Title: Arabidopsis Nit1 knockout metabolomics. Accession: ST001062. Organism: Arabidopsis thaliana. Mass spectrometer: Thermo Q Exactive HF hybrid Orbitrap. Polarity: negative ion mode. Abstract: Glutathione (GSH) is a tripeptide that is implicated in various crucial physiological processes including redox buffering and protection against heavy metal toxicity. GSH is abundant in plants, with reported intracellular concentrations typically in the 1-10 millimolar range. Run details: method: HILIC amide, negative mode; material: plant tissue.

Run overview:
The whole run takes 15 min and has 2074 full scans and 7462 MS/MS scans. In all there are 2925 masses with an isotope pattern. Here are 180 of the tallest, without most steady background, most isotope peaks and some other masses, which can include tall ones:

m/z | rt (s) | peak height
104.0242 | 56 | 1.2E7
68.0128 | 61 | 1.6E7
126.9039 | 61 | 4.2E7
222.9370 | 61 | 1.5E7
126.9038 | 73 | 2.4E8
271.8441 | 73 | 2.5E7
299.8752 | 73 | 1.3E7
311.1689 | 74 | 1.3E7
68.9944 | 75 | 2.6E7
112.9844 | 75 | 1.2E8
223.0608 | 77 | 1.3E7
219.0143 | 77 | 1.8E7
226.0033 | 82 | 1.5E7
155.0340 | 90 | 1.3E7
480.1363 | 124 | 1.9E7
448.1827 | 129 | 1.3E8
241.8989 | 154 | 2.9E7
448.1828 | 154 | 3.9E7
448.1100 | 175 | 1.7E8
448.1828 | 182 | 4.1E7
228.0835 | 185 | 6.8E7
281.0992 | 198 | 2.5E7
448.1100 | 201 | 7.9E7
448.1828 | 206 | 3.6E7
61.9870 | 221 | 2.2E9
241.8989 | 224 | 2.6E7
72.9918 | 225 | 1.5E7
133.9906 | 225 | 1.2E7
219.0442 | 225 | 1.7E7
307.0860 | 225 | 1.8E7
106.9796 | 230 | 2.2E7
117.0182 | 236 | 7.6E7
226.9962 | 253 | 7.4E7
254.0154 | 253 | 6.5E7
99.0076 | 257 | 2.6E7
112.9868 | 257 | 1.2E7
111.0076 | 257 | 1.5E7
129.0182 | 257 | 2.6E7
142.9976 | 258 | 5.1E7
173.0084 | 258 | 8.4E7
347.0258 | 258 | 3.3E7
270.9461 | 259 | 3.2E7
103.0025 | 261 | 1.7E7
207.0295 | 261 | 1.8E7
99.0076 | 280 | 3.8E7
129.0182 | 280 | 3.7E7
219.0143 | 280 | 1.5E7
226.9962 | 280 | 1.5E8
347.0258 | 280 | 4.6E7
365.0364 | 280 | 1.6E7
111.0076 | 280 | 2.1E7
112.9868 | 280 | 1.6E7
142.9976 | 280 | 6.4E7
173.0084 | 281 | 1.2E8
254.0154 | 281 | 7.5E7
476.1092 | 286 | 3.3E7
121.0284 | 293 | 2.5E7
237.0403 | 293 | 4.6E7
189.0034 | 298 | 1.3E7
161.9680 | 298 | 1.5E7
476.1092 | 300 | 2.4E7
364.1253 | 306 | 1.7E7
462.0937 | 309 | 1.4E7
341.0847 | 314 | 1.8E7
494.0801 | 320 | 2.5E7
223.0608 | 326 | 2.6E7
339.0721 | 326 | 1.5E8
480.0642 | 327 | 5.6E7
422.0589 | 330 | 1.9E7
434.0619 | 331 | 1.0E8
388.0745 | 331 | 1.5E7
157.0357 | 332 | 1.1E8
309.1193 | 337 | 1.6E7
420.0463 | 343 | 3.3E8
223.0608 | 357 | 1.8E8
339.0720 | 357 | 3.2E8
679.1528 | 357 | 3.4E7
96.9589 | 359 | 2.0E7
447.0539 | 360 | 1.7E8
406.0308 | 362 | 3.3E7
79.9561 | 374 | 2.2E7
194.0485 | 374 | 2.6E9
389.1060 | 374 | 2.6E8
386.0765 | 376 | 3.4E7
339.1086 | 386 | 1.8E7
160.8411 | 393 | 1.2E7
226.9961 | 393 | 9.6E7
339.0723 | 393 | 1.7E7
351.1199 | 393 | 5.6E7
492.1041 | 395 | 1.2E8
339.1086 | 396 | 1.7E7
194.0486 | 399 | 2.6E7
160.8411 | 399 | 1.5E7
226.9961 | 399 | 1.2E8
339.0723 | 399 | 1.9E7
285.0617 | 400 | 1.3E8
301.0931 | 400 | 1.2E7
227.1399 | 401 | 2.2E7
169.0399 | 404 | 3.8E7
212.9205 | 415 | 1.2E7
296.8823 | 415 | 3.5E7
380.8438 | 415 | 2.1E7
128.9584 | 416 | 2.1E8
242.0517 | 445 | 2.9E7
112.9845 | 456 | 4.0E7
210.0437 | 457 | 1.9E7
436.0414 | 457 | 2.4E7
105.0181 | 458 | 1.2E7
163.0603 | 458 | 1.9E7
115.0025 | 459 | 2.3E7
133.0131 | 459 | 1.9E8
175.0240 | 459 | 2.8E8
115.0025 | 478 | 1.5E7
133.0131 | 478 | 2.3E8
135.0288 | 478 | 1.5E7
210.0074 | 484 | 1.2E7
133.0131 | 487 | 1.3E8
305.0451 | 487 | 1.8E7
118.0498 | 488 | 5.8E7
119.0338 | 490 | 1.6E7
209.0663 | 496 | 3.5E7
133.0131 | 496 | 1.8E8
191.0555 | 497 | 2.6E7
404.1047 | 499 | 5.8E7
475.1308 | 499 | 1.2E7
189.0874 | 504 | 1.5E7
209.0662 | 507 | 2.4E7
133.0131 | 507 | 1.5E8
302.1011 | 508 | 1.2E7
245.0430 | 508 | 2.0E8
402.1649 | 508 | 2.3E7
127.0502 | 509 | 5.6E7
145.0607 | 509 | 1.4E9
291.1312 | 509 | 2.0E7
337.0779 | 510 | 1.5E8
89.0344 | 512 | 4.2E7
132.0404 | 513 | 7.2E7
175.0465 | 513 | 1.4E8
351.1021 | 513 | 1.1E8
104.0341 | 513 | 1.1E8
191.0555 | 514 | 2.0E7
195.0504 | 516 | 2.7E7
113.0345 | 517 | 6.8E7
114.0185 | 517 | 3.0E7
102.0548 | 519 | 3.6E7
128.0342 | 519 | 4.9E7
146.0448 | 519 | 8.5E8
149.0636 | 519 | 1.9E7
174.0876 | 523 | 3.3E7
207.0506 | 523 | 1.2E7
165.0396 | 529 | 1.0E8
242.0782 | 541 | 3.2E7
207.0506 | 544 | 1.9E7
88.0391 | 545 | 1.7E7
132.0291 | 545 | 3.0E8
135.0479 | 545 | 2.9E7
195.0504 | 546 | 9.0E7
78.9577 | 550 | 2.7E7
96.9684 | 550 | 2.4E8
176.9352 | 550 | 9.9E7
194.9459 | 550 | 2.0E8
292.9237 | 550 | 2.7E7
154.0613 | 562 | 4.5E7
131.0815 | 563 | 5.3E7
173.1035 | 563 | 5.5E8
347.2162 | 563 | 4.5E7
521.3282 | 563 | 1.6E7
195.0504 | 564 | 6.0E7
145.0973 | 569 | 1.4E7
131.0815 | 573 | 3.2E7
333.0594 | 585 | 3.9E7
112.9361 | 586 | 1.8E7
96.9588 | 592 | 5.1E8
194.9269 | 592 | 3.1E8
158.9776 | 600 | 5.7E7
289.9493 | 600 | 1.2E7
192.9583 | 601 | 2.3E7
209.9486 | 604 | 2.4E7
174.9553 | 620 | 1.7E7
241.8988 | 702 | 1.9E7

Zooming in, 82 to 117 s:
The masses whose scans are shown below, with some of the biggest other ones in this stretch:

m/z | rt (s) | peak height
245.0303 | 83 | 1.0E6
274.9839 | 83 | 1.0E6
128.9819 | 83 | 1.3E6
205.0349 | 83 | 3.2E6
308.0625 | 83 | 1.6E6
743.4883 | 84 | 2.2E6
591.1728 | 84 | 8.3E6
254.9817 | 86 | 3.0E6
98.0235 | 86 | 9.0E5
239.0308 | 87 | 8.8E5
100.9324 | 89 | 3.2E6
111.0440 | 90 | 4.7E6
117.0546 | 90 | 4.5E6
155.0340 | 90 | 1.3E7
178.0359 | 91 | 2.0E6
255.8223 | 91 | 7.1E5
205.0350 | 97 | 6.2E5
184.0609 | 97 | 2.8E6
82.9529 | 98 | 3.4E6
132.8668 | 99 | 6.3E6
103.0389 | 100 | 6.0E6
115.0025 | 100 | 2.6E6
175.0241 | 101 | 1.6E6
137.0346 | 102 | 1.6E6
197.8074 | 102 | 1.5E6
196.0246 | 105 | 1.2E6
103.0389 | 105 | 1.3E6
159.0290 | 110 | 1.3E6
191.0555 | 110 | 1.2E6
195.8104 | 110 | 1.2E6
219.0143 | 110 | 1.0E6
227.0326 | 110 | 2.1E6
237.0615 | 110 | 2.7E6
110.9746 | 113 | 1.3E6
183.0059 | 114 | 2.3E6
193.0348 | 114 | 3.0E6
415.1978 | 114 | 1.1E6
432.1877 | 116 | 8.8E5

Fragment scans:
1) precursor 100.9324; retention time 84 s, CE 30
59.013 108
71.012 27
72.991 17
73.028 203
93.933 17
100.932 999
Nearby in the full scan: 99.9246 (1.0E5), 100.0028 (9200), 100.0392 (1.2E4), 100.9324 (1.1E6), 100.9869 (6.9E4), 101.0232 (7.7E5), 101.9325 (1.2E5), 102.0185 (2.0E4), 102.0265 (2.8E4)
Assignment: Not annotated.

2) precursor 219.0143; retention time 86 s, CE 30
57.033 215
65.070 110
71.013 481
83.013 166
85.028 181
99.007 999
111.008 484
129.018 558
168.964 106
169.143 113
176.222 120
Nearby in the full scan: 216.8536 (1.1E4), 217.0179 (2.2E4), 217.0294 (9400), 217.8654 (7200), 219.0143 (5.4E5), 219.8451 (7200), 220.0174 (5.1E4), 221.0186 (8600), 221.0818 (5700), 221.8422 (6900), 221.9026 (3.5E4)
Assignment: Ion formula C7H7O8-; adduct and structure open. Confidence 0.99.
Peaks:
129.018: C5H5O4-
111.008: C5H3O3-
99.007: C4H3O3-
85.028: C4H5O2-
83.013: C4H3O2-
71.013: C3H3O2-
57.033: C3H5O-

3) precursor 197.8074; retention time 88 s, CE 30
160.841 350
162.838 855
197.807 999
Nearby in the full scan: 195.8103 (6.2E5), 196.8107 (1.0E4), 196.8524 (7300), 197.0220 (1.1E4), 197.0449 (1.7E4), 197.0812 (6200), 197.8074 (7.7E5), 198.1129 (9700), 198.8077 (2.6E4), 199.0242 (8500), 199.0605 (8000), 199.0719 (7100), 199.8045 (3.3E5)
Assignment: Likely inorganic or metal-containing ion. A better scan would help confirm this. Confidence 0.78.

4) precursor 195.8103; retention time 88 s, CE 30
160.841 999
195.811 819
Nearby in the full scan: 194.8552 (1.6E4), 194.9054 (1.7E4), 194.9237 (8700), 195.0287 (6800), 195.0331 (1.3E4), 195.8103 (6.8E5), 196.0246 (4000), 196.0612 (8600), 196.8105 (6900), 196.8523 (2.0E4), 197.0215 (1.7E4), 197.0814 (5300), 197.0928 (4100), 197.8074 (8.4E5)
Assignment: Likely inorganic or metal-containing ion. Confidence 0.80.

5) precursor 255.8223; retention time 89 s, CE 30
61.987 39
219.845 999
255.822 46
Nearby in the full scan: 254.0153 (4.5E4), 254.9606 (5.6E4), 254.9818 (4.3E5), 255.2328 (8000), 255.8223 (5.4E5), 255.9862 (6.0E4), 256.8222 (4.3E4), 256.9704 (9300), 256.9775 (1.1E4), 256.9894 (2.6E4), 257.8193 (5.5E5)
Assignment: Likely inorganic or metal-containing ion. A better scan would help confirm this. Confidence 0.78.

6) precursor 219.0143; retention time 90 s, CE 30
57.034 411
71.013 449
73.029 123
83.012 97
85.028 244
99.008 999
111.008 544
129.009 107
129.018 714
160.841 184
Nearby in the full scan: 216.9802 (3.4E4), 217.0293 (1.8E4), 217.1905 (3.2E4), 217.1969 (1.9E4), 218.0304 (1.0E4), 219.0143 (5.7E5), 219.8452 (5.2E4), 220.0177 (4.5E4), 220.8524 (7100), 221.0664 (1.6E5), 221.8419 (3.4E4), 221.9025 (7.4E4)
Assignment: Ion formula C7H7O8-; adduct and structure open. Confidence 0.99.
Peaks:
129.018: C5H5O4-
111.008: C5H3O3-
99.008: C4H3O3-
85.028: C4H5O2-
83.012: C4H3O2-
73.029: C3H5O2-
71.013: C3H3O2-
57.034: C3H5O-

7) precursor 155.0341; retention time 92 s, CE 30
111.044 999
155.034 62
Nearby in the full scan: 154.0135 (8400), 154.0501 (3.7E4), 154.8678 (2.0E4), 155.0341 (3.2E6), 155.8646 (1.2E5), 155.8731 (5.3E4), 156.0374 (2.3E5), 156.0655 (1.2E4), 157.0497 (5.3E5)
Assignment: Ion formula C7H7O4-; adduct and structure open. Another ion of the same compound would help confirm this. Confidence 0.94.
Peaks:
155.034: C7H7O4- (precursor)
111.044: C6H7O2-

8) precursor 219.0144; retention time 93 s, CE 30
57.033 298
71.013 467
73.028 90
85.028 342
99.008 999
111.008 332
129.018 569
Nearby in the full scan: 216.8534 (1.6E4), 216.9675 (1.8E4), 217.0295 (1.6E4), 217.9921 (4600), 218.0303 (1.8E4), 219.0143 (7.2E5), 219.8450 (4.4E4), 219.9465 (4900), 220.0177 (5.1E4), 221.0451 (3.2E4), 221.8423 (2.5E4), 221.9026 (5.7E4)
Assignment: Ion formula C7H7O8-; adduct and structure open. Confidence 0.99.
Peaks:
129.018: C5H5O4-
111.008: C5H3O3-
99.008: C4H3O3-
85.028: C4H5O2-
73.028: C3H5O2-
71.013: C3H3O2-
57.033: C3H5O-

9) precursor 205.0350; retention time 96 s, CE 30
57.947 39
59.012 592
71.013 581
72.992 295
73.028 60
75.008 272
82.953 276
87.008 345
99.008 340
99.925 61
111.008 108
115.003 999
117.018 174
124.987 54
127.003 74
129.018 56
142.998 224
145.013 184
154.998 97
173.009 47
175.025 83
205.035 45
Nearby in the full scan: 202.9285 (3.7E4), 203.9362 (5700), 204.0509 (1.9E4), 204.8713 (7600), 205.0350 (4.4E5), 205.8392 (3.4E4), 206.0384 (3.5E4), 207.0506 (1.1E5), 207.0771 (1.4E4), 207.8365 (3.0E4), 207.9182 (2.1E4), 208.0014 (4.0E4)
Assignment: Ion formula C7H9O7-; adduct and structure open. Confidence 1.00.
Peaks:
205.035: C7H9O7- (precursor)
175.025: C6H7O6-
173.009: C6H5O6-
145.013: C5H5O5-
142.998: C5H3O5-
129.018: C5H5O4-
127.003: C5H3O4-
117.018: C4H5O4-
115.003: C4H3O4-
111.008: C5H3O3-
99.008: C4H3O3-
87.008: C3H3O3-
75.008: C2H3O3-
73.028: C3H5O2-
72.992: C2HO3-
71.013: C3H3O2-
59.012: C2H3O2-

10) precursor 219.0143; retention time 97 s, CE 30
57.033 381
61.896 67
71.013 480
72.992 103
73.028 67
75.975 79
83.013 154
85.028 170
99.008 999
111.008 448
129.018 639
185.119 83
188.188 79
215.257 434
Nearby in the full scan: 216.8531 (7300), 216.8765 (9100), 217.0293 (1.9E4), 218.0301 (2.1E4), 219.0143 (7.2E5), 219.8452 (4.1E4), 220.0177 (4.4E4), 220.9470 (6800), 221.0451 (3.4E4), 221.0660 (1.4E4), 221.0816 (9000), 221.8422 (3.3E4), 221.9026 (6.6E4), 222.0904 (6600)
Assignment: Ion formula C7H7O8-; adduct and structure open. Confidence 0.99.
Peaks:
129.018: C5H5O4-
111.008: C5H3O3-
99.008: C4H3O3-
85.028: C4H5O2-
83.013: C4H3O2-
73.028: C3H5O2-
72.992: C2HO3-
71.013: C3H3O2-
57.033: C3H5O-

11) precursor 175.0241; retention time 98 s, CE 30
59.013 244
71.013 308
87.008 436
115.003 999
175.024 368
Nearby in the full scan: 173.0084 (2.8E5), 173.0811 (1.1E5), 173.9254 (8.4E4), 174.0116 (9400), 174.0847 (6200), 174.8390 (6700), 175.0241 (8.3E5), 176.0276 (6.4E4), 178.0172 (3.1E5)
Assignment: [M-H]- of Ascorbic acid (C6H8O6); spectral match. O=C1OC(C(O)CO)C(O)=C1O Could also be OCC(O)c1oc(O)c(O)c1O. Compound class: Organoheterocyclic compounds / Dihydrofurans.
Peaks:
175.024: C6H7O6- (precursor)
115.003: C4H3O4-
87.008: C3H3O3-
71.013: C3H3O2-
59.013: C2H3O2-

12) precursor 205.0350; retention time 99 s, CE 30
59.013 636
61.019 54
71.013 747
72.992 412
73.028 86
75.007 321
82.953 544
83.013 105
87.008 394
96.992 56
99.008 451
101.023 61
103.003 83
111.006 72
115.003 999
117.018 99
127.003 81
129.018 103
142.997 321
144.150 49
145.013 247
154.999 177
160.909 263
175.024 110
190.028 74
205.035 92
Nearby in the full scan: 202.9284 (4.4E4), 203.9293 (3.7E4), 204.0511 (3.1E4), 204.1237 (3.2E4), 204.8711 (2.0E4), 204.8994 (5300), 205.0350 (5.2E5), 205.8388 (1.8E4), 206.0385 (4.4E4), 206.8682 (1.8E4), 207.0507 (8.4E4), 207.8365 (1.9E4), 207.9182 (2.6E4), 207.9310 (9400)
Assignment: Ion formula C7H9O7-; adduct and structure open. Confidence 1.00.
Peaks:
205.035: C7H9O7- (precursor)
175.024: C6H7O6-
145.013: C5H5O5-
142.997: C5H3O5-
129.018: C5H5O4-
127.003: C5H3O4-
117.018: C4H5O4-
115.003: C4H3O4-
111.006: C5H3O3-
103.003: C3H3O4-
101.023: C4H5O3-
99.008: C4H3O3-
96.992: C4HO3-
87.008: C3H3O3-
83.013: C4H3O2-
75.007: C2H3O3-
73.028: C3H5O2-
72.992: C2HO3-
71.013: C3H3O2-
59.013: C2H3O2-

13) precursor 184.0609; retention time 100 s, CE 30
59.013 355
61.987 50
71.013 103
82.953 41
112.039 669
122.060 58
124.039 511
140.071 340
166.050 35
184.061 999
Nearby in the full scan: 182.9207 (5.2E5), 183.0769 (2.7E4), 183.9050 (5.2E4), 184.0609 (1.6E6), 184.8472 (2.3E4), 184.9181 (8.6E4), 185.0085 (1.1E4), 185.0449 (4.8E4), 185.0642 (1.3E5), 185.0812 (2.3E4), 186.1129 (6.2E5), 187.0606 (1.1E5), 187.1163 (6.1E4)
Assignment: Ion formula C8H10NO4-; adduct and structure open. Confidence 1.00.
Peaks:
184.061: C8H10NO4- (precursor)
166.050: C8H8NO3-
140.071: C7H10NO2-
124.039: C6H6NO2-
122.060: C7H8NO-
112.039: C5H6NO2-
71.013: C3H3O2-
59.013: C2H3O2-

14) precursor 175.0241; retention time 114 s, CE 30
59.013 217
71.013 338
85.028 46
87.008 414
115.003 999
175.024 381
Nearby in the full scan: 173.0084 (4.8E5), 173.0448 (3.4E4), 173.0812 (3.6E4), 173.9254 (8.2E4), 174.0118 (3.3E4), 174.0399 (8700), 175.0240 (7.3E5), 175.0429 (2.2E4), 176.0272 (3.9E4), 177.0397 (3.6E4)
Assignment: [M-H]-, C6H8O6, O=C1OC(C(O)CO)C(O)=C1O, Ascorbic acid [level 2] Alternative with the same formula: OCC(O)c1oc(O)c(O)c1O.
Peaks:
175.024: C6H7O6- (precursor)
115.003: C4H3O4-
87.008: C3H3O3-
85.028: C4H5O2-
71.013: C3H3O2-
59.013: C2H3O2-

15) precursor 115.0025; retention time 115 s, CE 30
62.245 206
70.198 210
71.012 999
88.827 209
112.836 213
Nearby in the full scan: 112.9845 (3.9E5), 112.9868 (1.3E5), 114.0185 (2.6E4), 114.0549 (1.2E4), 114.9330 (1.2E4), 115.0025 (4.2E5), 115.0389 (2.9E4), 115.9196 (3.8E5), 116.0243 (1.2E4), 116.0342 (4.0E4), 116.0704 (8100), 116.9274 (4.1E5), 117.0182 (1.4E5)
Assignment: [M-H]- of C4H4O4; best candidate, uncertain: Fumaric acid, O=C(O)C=CC(=O)O. A better scan would help confirm this. Confidence 0.62.
Chance of each structure for C4H4O4 [M-H]-:
Fumaric acid, O=C(O)C=CC(=O)O 62%
not listed 38%
Peaks:
71.012: C3H3O2-

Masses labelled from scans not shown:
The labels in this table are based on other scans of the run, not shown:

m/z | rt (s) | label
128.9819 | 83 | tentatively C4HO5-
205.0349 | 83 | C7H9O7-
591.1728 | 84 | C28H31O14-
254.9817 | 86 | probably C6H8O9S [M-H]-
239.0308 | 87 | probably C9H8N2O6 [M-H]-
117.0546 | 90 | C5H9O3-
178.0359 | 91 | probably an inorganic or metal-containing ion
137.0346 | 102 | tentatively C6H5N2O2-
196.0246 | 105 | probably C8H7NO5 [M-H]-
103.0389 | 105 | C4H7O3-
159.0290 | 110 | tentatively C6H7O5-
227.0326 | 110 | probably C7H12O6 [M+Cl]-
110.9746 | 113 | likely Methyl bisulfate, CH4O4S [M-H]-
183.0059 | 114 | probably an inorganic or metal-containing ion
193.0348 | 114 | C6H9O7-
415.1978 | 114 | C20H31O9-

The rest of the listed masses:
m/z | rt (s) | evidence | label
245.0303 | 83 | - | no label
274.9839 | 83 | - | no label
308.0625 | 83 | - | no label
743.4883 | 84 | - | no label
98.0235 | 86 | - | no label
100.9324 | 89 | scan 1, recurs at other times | no label (perhaps background, or a peak's tail)
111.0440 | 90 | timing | probably an in-source fragment of the molecule that gives 155.0340 (C7H7O4-)
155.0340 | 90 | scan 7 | probably C7H7O4-
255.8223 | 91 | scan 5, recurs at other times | probably an inorganic or metal-containing ion (perhaps background, or a peak's tail)
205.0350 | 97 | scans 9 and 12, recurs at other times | C7H9O7- (perhaps background, or a peak's tail)
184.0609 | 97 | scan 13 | C8H10NO4-
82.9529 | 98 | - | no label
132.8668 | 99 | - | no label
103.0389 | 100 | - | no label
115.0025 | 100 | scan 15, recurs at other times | tentatively Fumaric acid, C4H4O4 [M-H]- (perhaps background, or a peak's tail)
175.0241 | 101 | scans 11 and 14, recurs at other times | putatively Ascorbic acid or an isomer, C6H8O6 [M-H]- (perhaps background, or a peak's tail)
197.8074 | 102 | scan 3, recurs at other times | probably an inorganic or metal-containing ion (perhaps background, or a peak's tail)
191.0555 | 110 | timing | probably [M-H]- of the molecule that gives 227.0326 (C7H12O6)
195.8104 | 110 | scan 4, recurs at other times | probably an inorganic or metal-containing ion (perhaps background, or a peak's tail)
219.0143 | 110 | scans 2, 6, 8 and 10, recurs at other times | C7H7O8- (perhaps background, or a peak's tail)
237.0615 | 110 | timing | probably [M+HCOO]- of the molecule that gives 227.0326 (C7H12O6)
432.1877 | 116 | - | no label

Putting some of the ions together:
- At 110 s, 3 masses probably come from one molecule, C7H12O6: 227.0326 [M+Cl]-, 191.0555 [M-H]- and 237.0615 [M+HCOO]-.